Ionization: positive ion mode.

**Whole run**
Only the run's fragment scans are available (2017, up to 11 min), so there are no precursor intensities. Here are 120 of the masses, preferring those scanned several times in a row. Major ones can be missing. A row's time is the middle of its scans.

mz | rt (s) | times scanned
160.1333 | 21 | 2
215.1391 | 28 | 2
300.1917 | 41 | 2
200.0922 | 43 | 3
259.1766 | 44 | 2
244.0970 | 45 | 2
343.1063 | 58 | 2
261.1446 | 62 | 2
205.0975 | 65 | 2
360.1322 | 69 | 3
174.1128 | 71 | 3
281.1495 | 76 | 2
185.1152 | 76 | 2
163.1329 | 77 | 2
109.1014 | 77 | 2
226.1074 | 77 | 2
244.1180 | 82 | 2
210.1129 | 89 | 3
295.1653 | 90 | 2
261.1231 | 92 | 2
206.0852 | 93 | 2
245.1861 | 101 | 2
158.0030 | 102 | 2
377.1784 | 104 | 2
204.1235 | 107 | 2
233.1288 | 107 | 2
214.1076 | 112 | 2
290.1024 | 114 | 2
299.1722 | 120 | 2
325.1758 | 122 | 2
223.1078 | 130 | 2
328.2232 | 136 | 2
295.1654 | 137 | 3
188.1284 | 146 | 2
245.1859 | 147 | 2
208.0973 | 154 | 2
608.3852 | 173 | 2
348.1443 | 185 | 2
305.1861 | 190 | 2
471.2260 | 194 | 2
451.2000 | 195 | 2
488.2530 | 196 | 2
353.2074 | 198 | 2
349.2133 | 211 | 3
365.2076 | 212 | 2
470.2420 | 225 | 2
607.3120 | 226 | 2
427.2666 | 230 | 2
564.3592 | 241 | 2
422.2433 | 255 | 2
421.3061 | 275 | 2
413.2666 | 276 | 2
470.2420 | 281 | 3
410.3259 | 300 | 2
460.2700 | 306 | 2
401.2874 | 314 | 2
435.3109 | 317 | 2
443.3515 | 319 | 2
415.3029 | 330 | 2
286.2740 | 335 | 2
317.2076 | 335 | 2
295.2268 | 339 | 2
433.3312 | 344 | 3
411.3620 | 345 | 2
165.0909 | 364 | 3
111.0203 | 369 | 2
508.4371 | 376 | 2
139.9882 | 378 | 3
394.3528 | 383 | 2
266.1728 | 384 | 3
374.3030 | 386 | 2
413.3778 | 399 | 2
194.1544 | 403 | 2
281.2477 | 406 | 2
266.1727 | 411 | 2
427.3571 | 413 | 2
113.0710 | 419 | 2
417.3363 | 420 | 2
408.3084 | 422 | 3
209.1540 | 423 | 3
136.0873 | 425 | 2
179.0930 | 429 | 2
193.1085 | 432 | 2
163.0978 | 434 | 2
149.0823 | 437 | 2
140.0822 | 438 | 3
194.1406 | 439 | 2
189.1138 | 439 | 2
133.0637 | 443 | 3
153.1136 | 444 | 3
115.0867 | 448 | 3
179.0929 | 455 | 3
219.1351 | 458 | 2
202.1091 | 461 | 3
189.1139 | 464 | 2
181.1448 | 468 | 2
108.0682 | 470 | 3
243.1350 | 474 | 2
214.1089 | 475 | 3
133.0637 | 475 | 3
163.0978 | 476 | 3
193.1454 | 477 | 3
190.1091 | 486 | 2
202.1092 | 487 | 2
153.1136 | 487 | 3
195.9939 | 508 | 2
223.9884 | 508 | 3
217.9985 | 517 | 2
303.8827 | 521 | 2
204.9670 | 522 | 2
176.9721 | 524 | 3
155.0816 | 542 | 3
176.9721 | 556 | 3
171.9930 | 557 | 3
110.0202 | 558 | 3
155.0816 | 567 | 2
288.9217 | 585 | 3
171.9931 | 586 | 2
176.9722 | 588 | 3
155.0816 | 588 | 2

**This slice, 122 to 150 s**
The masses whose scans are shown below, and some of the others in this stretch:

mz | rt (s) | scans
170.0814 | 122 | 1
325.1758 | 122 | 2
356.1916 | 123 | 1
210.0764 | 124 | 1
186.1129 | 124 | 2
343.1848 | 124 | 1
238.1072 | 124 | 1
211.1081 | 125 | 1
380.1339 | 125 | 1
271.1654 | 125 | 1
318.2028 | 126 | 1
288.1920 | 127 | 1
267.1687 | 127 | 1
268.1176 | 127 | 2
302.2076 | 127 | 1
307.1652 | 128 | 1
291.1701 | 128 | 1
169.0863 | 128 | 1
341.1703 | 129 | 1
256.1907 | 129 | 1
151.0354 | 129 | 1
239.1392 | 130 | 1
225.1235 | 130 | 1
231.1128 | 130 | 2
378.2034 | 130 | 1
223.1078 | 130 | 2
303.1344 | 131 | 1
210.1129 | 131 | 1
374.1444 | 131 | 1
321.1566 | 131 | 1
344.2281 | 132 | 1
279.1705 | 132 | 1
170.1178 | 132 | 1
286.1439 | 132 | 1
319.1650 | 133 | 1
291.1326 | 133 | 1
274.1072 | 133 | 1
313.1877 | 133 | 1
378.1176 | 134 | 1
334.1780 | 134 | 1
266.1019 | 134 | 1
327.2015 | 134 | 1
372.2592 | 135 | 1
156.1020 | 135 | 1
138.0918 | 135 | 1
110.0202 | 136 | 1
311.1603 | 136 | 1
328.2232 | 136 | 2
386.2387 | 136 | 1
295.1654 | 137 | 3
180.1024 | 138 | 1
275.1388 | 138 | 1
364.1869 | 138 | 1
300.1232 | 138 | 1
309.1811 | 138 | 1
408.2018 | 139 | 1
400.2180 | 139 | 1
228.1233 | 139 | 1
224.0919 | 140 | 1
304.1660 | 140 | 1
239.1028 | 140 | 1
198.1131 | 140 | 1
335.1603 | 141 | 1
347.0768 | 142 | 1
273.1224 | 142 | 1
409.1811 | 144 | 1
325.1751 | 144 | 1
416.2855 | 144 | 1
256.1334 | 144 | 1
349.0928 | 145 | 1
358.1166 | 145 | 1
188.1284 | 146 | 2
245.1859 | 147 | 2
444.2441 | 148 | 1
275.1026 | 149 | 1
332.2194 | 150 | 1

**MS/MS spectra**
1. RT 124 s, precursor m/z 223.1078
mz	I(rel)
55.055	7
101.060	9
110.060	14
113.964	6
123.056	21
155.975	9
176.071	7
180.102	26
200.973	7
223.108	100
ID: Ion formula C11H15N2O3+; adduct and structure open. Estimated probability 0.99.
Assigned peaks: 55.055 C4H7+; 101.060 C5H9O2+; 110.060 C6H8NO+; 123.056 C6H7N2O+; 176.071 C10H10NO2+ (loss of CH5NO); 180.102 C10H14NO2+ (loss of HNCO); 223.108 C11H15N2O3+ (precursor)

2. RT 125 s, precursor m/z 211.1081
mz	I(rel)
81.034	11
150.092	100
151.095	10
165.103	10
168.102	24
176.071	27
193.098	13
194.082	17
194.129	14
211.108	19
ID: Ion C10H15N2O3+, likely [M+H]+ of C10H14N2O3; structure open. Estimated probability 0.99.
Assigned peaks: 81.034 C5H5O+; 150.092 C9H12NO+ (loss of CH3NO2); 165.103 C9H13N2O+ (loss of CH2O2); 168.102 C9H14NO2+ (loss of HNCO); 176.071 C10H10NO2+ (loss of H2O + NH3); 193.098 C10H13N2O2+ (loss of H2O); 194.082 C10H12NO3+ (loss of NH3); 211.108 C10H15N2O3+ (precursor)
Ranked candidates for C10H14N2O3 [M+H]+: NC(=O)c1ccn(CCCCC(=O)O)c1 (in silico): 10%; not listed: 90%

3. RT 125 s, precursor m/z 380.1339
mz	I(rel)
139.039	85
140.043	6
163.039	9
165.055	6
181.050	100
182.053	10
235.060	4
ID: Ion C18H22NO8+, likely [M+NH4]+ of C18H18O8; structure open. Estimated probability 0.99.
Assigned peaks: 139.039 C7H7O3+; 163.039 C9H7O3+; 165.055 C9H9O3+; 181.050 C9H9O4+; 235.060 C12H11O5+

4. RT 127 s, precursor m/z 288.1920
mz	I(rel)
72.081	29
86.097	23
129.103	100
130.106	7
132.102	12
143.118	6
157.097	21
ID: Level 3: related to the [M+H]+ ion of ValylIsoleucine, CCC(C)C(NC(=O)C(N)C(C)C)C(=O)O, with +C2H3NO (+57.0215 Da). 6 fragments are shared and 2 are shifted. Formula C13H25N3O4, [M+H]+. Treat the relationship as a lead only.
Assigned peaks: 72.081 C4H10N+; 86.097 C5H12N+; 129.103 C6H13N2O+; 132.102 C6H14NO2+; 143.118 C7H15N2O+

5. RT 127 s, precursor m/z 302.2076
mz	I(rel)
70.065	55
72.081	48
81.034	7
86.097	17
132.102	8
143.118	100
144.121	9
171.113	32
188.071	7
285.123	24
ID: Ion C14H28N3O4+, likely [M+H]+ of C14H27N3O4; structure open. Estimated probability 0.95.
Assigned peaks: 70.065 C4H8N+; 72.081 C4H10N+; 81.034 C5H5O+; 86.097 C5H12N+; 132.102 C6H14NO2+; 143.118 C7H15N2O+; 171.113 C8H15N2O2+
Ranked candidates for C14H27N3O4 [M+H]+: Ala-Val-Ile, CCC(C)C(NC(=O)C(NC(=O)C(C)N)C(C)C)C(=O)O: 17%; Ala-Val-Leu, CC(C)CC(NC(=O)C(NC(=O)C(C)N)C(C)C)C(=O)O: 12%; not listed: 71%

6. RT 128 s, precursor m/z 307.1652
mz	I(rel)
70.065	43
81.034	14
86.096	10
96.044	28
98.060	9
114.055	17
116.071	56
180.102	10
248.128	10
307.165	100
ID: Ion formula C16H23N2O4+; adduct and structure open. Estimated probability 0.97. Class: Carboxylic acids and derivatives.
Assigned peaks: 70.065 C4H8N+; 81.034 C5H5O+; 86.096 C5H12N+; 96.044 C5H6NO+; 98.060 C5H8NO+; 114.055 C5H8NO2+; 116.071 C5H10NO2+; 180.102 C10H14NO2+; 248.128 C14H18NO3+ (loss of C2H5NO); 307.165 C16H23N2O4+ (precursor)

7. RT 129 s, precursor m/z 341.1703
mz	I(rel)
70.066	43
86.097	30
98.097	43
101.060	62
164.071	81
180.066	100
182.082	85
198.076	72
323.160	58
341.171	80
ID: Tentative composition C16H25N2O6+. Estimated probability 0.87.
Assigned peaks: 70.066 C4H8N+; 86.097 C5H12N+; 98.097 C6H12N+; 101.060 C5H9O2+; 164.071 C9H10NO2+; 180.066 C9H10NO3+; 182.082 C9H12NO3+; 198.076 C9H12NO4+; 323.160 C16H23N2O5+ (loss of H2O); 341.171 C16H25N2O6+ (precursor)

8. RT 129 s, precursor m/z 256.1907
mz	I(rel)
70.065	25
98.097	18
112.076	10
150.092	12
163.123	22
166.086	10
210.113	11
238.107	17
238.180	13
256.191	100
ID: Ion formula C14H26NO3+; adduct and structure open. This scan alone may not settle the call.

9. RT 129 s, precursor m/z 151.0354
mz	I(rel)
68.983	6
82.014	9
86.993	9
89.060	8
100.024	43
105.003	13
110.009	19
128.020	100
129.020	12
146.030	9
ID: Reads as magnesium adduct ion (MgC5H7N2O2+). Estimated probability 0.79.

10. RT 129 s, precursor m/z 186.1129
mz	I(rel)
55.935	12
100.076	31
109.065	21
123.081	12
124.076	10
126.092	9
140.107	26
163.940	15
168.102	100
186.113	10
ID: Ion C9H16NO3+, likely [M+H]+ of C9H15NO3; structure open. Estimated probability 0.76.
Assigned peaks: 100.076 C5H10NO+ (loss of C4H6O2); 109.065 C7H9O+ (loss of C2H7NO2); 123.081 C8H11O+ (loss of CH5NO2); 124.076 C7H10NO+ (loss of C2H6O2); 126.092 C7H12NO+ (loss of C2H4O2); 140.107 C8H14NO+ (loss of CH2O2); 168.102 C9H14NO2+ (loss of H2O); 186.113 C9H16NO3+ (precursor)

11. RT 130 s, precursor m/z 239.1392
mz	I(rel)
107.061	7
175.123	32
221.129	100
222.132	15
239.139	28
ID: Ion C12H19N2O3+, likely [M+H]+ of C12H18N2O3; structure open. Estimated probability 0.98. Class: Carboxylic acids and derivatives.
Assigned peaks: 107.061 C6H7N2+; 175.123 C11H15N2+ (loss of CH2O2 + H2O); 221.129 C12H17N2O2+ (loss of H2O); 239.139 C12H19N2O3+ (precursor)

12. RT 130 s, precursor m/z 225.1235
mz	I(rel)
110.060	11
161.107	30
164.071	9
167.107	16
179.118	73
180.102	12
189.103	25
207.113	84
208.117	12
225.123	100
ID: Ion C11H17N2O3+, likely [M+H]+ of C11H16N2O3; structure open. Estimated probability 0.94.
Assigned peaks: 110.060 C6H8NO+; 161.107 C10H13N2+ (loss of CH2O2 + H2O); 164.071 C9H10NO2+ (loss of C2H7NO); 167.107 C10H15O2+ (loss of CH2N2O); 179.118 C10H15N2O+ (loss of CH2O2); 180.102 C10H14NO2+ (loss of CH3NO); 189.103 C11H13N2O+ (loss of 2 H2O); 207.113 C11H15N2O2+ (loss of H2O); 225.123 C11H17N2O3+ (precursor)

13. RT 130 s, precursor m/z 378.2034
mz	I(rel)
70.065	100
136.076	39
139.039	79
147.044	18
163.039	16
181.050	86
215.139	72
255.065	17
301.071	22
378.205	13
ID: Tentatively Tyr-Pro-Val, CC(C)C(NC(=O)C1CCCN1C(=O)C(N)Cc1ccc(O)cc1)C(=O)O or a related isomer (C19H27N3O5, [M+H]+). Estimated probability 0.54.
Assigned peaks: 70.065 C4H8N+; 136.076 C8H10NO+; 139.039 C7H7O3+; 147.044 C9H7O2+; 163.039 C9H7O3+; 181.050 C9H9O4+; 215.139 C10H19N2O3+; 378.205 C19H28N3O5+ (precursor)

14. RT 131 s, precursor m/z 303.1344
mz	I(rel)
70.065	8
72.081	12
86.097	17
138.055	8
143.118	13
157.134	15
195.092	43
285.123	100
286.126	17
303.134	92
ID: Tentatively Aspergillspin B, OCC(O)C(O)CC(O)c1nccc2c1[nH]c1ccccc12 (C16H18N2O4, [M+H]+). Estimated probability 0.61.
Assigned peaks: 70.065 C4H8N+; 72.081 C4H10N+; 86.097 C5H12N+; 138.055 C7H8NO2+; 195.092 C13H11N2+; 285.123 C16H17N2O3+ (loss of H2O); 303.134 C16H19N2O4+ (precursor)
Ranked candidates for C16H18N2O4 [M+H]+: Aspergillspin B, OCC(O)C(O)CC(O)c1nccc2c1[nH]c1ccccc12: 61%; not listed: 39%

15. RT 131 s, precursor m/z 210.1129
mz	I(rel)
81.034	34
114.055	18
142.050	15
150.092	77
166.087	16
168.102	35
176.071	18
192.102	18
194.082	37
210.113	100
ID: Ion formula C11H16NO3+; adduct and structure open. Estimated probability 0.97.
Assigned peaks: 81.034 C5H5O+; 114.055 C5H8NO2+ (loss of C6H8O); 142.050 C6H8NO3+ (loss of C5H8); 150.092 C9H12NO+ (loss of C2H4O2); 166.087 C9H12NO2+ (loss of C2H4O); 168.102 C9H14NO2+ (loss of C2H2O); 176.071 C10H10NO2+; 192.102 C11H14NO2+ (loss of H2O); 194.082 C10H12NO3+ (loss of CH4); 210.113 C11H16NO3+ (precursor)

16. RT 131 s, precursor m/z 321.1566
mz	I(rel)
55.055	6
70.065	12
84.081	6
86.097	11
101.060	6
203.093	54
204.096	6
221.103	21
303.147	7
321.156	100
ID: Precursor loses H2O to 303.147. Formula candidates: C15H21N4O4+, score 0.62. If right, neutral C15H20N4O4, [M+H]+. Under C15H21N4O4+: assigned ions: 221.103 C10H13N4O2+, 203.093 C10H11N4O+, 101.060 C5H9O2+, 86.097 C5H12N+, 84.081 C5H10N+, 70.065 C4H8N+, 55.055 C4H7+.

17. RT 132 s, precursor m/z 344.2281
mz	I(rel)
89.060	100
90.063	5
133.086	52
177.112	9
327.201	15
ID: C14H30O8, seen as [M+NH4]+; assigned to heptaethylene glycol, OCCOCCOCCOCCOCCOCCOCCO. Estimated probability 0.96. Class: Organooxygen compounds.
Assigned peaks: 89.060 C4H9O2+; 133.086 C6H13O3+; 177.112 C8H17O4+; 327.201 C14H31O8+ (loss of NH3)
Ranked candidates for C14H30O8 [M+NH4]+: heptaethylene glycol, OCCOCCOCCOCCOCCOCCOCCO: 96%; not listed: 4%

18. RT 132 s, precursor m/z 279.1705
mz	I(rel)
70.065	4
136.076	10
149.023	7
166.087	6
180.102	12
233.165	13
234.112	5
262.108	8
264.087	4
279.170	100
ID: Ion formula C15H23N2O3+; adduct and structure open. Estimated probability 0.98.
Assigned peaks: 70.065 C4H8N+; 136.076 C8H10NO+; 149.023 C8H5O3+; 166.087 C9H12NO2+; 180.102 C10H14NO2+ (loss of C5H9NO); 233.165 C14H21N2O+ (loss of CH2O2); 234.112 C13H16NO3+ (loss of C2H7N); 279.170 C15H23N2O3+ (precursor)

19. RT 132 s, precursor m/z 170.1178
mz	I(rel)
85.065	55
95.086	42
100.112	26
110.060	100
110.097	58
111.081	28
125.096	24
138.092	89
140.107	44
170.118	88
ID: Ion formula C9H16NO2+; adduct and structure open. May be an in-source fragment. Estimated probability 0.97.
Assigned peaks: 85.065 C5H9O+ (loss of C4H7NO); 95.086 C7H11+ (loss of C2H5NO2); 100.112 C6H14N+ (loss of C3H2O2); 110.060 C6H8NO+ (loss of C3H8O); 110.097 C7H12N+ (loss of C2H4O2); 111.081 C7H11O+ (loss of C2H5NO); 125.096 C8H13O+ (loss of CH3NO); 138.092 C8H12NO+ (loss of CH4O); 140.107 C8H14NO+ (loss of CH2O); 170.118 C9H16NO2+ (precursor)

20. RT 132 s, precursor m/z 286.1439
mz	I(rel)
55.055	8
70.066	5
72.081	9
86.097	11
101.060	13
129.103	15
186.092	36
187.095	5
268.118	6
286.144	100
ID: Ion formula C17H20NO3+; adduct and structure open. Estimated probability 0.99.
Assigned peaks: 55.055 C4H7+; 70.066 C4H8N+; 72.081 C4H10N+; 86.097 C5H12N+; 101.060 C5H9O2+; 186.092 C12H12NO+; 286.144 C17H20NO3+ (precursor)

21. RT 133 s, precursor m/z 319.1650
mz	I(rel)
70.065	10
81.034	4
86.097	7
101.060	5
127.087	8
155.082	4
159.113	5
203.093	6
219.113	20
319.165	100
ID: Tentative composition C17H23N2O4+. Estimated probability 0.77.
Assigned peaks: 70.065 C4H8N+; 81.034 C5H5O+; 86.097 C5H12N+; 101.060 C5H9O2+; 127.087 C6H11N2O+; 155.082 C7H11N2O2+; 159.113 C7H15N2O2+; 219.113 C12H15N2O2+; 319.165 C17H23N2O4+ (precursor)

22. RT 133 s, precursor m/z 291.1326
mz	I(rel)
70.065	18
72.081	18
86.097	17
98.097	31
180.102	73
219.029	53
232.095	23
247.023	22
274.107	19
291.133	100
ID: Tentative composition C13H20N2NaO4+. Another ion of the same compound would help confirm this. Estimated probability 0.71.
Assigned peaks: 70.065 C4H8N+; 72.081 C4H10N+; 86.097 C5H12N+; 98.097 C6H12N+; 180.102 C10H14NO2+; 232.095 C11H15NNaO3+ (loss of C2H5NO); 291.133 C13H20N2NaO4+ (precursor)

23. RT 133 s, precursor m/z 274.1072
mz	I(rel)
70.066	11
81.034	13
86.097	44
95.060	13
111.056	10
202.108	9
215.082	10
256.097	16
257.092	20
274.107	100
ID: Tentative composition C15H16NO4+.

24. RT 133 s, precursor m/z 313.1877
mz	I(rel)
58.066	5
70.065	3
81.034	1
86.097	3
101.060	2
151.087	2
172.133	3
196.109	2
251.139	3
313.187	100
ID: Formula candidates: C14H25N4O4+, score 0.60. If right, neutral C14H24N4O4, [M+H]+. Under C14H25N4O4+: peaks explained: 251.139 C13H19N2O3+, 196.109 C9H14N3O2+, 172.133 C9H18NO2+, 151.087 C8H11N2O+, 101.060 C5H9O2+, 86.097 C5H12N+, 81.034 C5H5O+, 70.065 C4H8N+, 58.066 C3H8N+.

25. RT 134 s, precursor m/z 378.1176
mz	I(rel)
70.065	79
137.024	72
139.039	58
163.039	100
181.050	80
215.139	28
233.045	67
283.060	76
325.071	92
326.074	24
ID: Ion formula C18H20NO8+; adduct and structure open. Estimated probability 0.99.
Assigned peaks: 137.024 C7H5O3+; 139.039 C7H7O3+; 163.039 C9H7O3+; 181.050 C9H9O4+; 233.045 C12H9O5+; 283.060 C16H11O5+; 325.071 C18H13O6+ (loss of 2 H2O + NH3)

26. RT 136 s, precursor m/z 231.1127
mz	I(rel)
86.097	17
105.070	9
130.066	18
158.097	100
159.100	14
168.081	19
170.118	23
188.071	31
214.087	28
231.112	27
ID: Tentative: Tetrahydroharman-3-carboxylic acid (C13H14N2O2, [M+H]+), CC1NC(C(=O)O)Cc2c1[nH]c1ccccc21, or a close isomer. Belongs to Alkaloids and derivatives > Harmala alkaloids.
Assigned peaks: 130.066 C9H8N+; 158.097 C11H12N+ (loss of C2H3NO2); 168.081 C12H10N+ (loss of CH5NO2); 188.071 C11H10NO2+ (loss of C2H5N); 214.087 C13H12NO2+ (loss of NH3); 231.112 C13H15N2O2+ (precursor)

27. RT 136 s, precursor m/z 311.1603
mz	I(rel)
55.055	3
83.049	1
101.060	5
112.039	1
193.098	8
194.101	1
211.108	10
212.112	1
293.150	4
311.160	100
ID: Tentative composition C15H23N2O5+. Estimated probability 0.68.
Assigned peaks: 55.055 C4H7+; 83.049 C5H7O+; 101.060 C5H9O2+; 112.039 C5H6NO2+; 193.098 C10H13N2O2+; 211.108 C10H15N2O3+; 293.150 C15H21N2O4+ (loss of H2O); 311.160 C15H23N2O5+ (precursor)
Ranked candidates for C15H22N2O5 [M+H]+: 5-[[3-(4-carboxybutoxy)-2-pyridinyl]amino]pentanoic acid, O=C(O)CCCCNc1ncccc1OCCCCC(=O)O: 31%; O=C(O)CCCCN(CCCCC(=O)O)c1ncccc1O (in silico): 3%; not listed: 66%

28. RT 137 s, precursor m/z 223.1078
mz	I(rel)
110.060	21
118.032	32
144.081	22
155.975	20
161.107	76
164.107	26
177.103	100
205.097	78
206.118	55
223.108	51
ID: Ion formula C11H15N2O3+; adduct and structure open. Estimated probability 1.00.
Assigned peaks: 110.060 C6H8NO+; 144.081 C10H10N+ (loss of CH5NO3); 161.107 C10H13N2+ (loss of CH2O3); 164.107 C10H14NO+ (loss of CHNO2); 177.103 C10H13N2O+ (loss of CH2O2); 205.097 C11H13N2O2+ (loss of H2O); 223.108 C11H15N2O3+ (precursor)

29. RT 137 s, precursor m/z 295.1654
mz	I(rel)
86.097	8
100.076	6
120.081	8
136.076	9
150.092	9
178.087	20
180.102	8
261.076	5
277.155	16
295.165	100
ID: Ion formula C15H23N2O4+; adduct and structure open. Estimated probability 0.99.
Assigned peaks: 86.097 C5H12N+; 100.076 C5H10NO+; 120.081 C8H10N+; 136.076 C8H10NO+; 150.092 C9H12NO+; 178.087 C10H12NO2+; 180.102 C10H14NO2+; 277.155 C15H21N2O3+ (loss of H2O); 295.165 C15H23N2O4+ (precursor)

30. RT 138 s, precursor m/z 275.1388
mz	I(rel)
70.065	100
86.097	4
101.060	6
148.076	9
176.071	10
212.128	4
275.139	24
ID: Ion C15H19N2O3+, likely [M+H]+ of C15H18N2O3; structure open. Estimated probability 0.84.
Assigned peaks: 70.065 C4H8N+; 86.097 C5H12N+; 101.060 C5H9O2+; 148.076 C9H10NO+; 176.071 C10H10NO2+ (loss of C5H9NO); 275.139 C15H19N2O3+ (precursor)
Ranked candidates for C15H18N2O3 [M+H]+: O=C(O)C1Cc2ccccc2CN1C(=O)C1CCCN1: 18%; O=C(O)C1Cc2ccccc2C(C(=O)C2CCCN2)N1 (in silico): 7%; not listed: 75%

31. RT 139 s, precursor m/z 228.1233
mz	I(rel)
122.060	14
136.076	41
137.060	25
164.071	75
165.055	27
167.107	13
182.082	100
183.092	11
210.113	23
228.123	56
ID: Ion formula C11H18NO4+; adduct and structure open. Estimated probability 1.00.
Assigned peaks: 122.060 C7H8NO+; 136.076 C8H10NO+ (loss of C3H8O3); 137.060 C8H9O2+ (loss of C3H9NO2); 164.071 C9H10NO2+; 165.055 C9H9O3+; 167.107 C10H15O2+ (loss of CH3NO2); 182.082 C9H12NO3+ (loss of C2H6O); 210.113 C11H16NO3+ (loss of H2O); 228.123 C11H18NO4+ (precursor)

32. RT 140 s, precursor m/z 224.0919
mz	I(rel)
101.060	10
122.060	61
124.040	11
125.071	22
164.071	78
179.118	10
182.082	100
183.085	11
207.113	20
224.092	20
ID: Ion C11H14NO4+, likely [M+H]+ of C11H13NO4; structure open. Estimated probability 0.95.
Assigned peaks: 101.060 C5H9O2+; 122.060 C7H8NO+; 124.040 C6H6NO2+; 164.071 C9H10NO2+ (loss of C2H4O2); 182.082 C9H12NO3+ (loss of C2H2O); 224.092 C11H14NO4+ (precursor)

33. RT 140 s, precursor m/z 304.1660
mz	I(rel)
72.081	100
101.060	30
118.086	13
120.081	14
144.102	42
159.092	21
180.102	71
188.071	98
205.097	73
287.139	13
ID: [M+H]+ of C16H21N3O3. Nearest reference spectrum Val-trp, CC(C)C(N)C(=O)NC(Cc1c[nH]c2ccccc12)C(=O)O; the fit is partial, so an isomer is as likely. Compound class: Carboxylic acids and derivatives.
Assigned peaks: 72.081 C4H10N+; 120.081 C8H10N+; 144.102 C7H14NO2+; 159.092 C10H11N2+; 180.102 C10H14NO2+; 188.071 C11H10NO2+; 205.097 C11H13N2O2+ (loss of C5H9NO); 287.139 C16H19N2O3+ (loss of NH3)

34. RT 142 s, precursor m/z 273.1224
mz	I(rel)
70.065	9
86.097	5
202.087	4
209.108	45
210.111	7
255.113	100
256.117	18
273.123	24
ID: Ion C15H17N2O3+, likely [M+H]+ of C15H16N2O3; structure open. Estimated probability 0.79. Class: Carboxylic acids and derivatives.
Assigned peaks: 70.065 C4H8N+; 86.097 C5H12N+; 202.087 C12H12NO2+ (loss of C3H5NO); 209.108 C14H13N2+ (loss of CH2O2 + H2O); 255.113 C15H15N2O2+ (loss of H2O); 273.123 C15H17N2O3+ (precursor)

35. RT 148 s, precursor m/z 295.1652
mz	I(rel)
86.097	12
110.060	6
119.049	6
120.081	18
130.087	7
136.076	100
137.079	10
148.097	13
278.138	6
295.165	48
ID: C15H22N2O4, [M+H]+: H-Tyr-Leu-OH or an isomer (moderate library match). CC(C)CC(NC(=O)C(N)Cc1ccc(O)cc1)C(=O)O. Belongs to Carboxylic acids and derivatives.
Assigned peaks: 86.097 C5H12N+; 119.049 C8H7O+; 120.081 C8H10N+; 130.087 C6H12NO2+; 136.076 C8H10NO+; 295.165 C15H23N2O4+ (precursor)

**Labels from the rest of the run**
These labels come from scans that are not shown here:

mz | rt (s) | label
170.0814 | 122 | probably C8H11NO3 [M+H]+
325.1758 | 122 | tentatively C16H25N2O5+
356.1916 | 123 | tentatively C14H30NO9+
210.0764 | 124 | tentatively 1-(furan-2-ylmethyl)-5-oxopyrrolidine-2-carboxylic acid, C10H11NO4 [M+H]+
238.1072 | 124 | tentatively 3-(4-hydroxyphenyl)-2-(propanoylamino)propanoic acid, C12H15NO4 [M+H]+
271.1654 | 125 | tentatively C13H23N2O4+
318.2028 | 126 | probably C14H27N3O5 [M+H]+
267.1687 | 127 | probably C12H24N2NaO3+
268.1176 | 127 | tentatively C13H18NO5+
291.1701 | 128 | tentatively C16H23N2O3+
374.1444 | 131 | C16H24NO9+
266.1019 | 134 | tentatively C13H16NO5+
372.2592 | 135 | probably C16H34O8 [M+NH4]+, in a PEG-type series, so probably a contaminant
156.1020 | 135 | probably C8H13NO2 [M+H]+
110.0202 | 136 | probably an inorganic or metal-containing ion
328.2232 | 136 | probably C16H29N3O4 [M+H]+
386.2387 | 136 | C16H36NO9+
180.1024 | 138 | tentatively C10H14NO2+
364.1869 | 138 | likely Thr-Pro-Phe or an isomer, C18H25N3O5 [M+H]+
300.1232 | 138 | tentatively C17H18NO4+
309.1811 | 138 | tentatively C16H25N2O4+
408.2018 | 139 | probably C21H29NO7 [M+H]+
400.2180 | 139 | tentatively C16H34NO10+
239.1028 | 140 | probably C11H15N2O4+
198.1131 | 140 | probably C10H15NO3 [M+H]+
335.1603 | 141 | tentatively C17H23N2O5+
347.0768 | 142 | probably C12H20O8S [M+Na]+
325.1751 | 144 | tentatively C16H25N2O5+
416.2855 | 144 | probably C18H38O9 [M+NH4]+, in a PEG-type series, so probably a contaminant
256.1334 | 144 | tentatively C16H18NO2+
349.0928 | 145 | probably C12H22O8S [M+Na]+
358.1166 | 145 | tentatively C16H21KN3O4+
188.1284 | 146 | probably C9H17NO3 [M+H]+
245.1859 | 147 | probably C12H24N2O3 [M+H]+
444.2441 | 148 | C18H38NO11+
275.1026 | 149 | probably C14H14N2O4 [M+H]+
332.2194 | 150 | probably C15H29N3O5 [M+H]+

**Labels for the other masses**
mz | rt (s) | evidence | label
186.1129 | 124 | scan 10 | probably C9H15NO3 [M+H]+
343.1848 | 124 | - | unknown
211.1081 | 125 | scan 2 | probably C10H14N2O3 [M+H]+
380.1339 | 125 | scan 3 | probably C18H18O8 [M+NH4]+
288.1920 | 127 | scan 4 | probably C13H25N3O4 [M+H]+
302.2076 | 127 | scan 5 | probably C14H27N3O4 [M+H]+
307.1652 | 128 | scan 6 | C16H23N2O4+
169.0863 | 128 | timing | probably [M+H-NH3]+ of the molecule that gives 186.1129 (C9H15NO3)
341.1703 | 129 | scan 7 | tentatively C16H25N2O6+
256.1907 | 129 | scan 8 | probably C14H26NO3+
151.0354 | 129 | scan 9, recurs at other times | probably a magnesium adduct ion (perhaps background, or a peak's tail)
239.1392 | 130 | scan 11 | probably C12H18N2O3 [M+H]+
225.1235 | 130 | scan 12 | probably C11H16N2O3 [M+H]+
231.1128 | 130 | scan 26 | tentatively Tetrahydroharman-3-carboxylic acid or an isomer, C13H14N2O2 [M+H]+
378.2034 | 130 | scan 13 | tentatively Tyr-Pro-Val or an isomer, C19H27N3O5 [M+H]+
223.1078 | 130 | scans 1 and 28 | C11H15N2O3+
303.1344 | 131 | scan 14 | tentatively Aspergillspin B, C16H18N2O4 [M+H]+
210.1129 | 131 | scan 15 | C11H16NO3+
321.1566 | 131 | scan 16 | unknown
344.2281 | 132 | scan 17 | heptaethylene glycol, C14H30O8 [M+NH4]+, usually a lab contaminant
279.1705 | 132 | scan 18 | C15H23N2O3+
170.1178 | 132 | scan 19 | C9H16NO2+
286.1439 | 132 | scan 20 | C17H20NO3+
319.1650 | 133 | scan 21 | tentatively C17H23N2O4+
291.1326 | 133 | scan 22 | tentatively C13H20N2NaO4+
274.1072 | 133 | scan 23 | tentatively C15H16NO4+
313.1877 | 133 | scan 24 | unknown
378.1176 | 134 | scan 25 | C18H20NO8+
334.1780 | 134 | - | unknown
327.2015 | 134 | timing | probably [M+H]+ of the molecule that gives 344.2281 (heptaethylene glycol), usually a lab contaminant
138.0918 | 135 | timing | probably [M+H-H2O]+ of the molecule that gives 156.1020 (C8H13NO2)
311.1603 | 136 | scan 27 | tentatively C15H23N2O5+
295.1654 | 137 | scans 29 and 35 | tentatively H-Tyr-Leu-OH or an isomer, C15H22N2O4 [M+H]+
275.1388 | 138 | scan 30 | probably C15H18N2O3 [M+H]+
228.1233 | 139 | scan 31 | C11H18NO4+
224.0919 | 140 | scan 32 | probably C11H13NO4 [M+H]+
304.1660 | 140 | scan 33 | tentatively Val-trp or an isomer, C16H21N3O3 [M+H]+
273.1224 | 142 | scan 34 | probably C15H16N2O3 [M+H]+
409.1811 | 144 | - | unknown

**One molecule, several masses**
- At 124 s, 2 masses probably come from one molecule, C9H15NO3: 186.1129 [M+H]+ and 169.0863 [M+H-NH3]+.
- At 132 s, 2 masses probably come from one molecule, heptaethylene glycol (C14H30O8), usually a lab contaminant: 344.2281 [M+NH4]+ and 327.2015 [M+H]+.
- At 135 s, 2 masses probably come from one molecule, C8H13NO2: 156.1020 [M+H]+ and 138.0918 [M+H-H2O]+.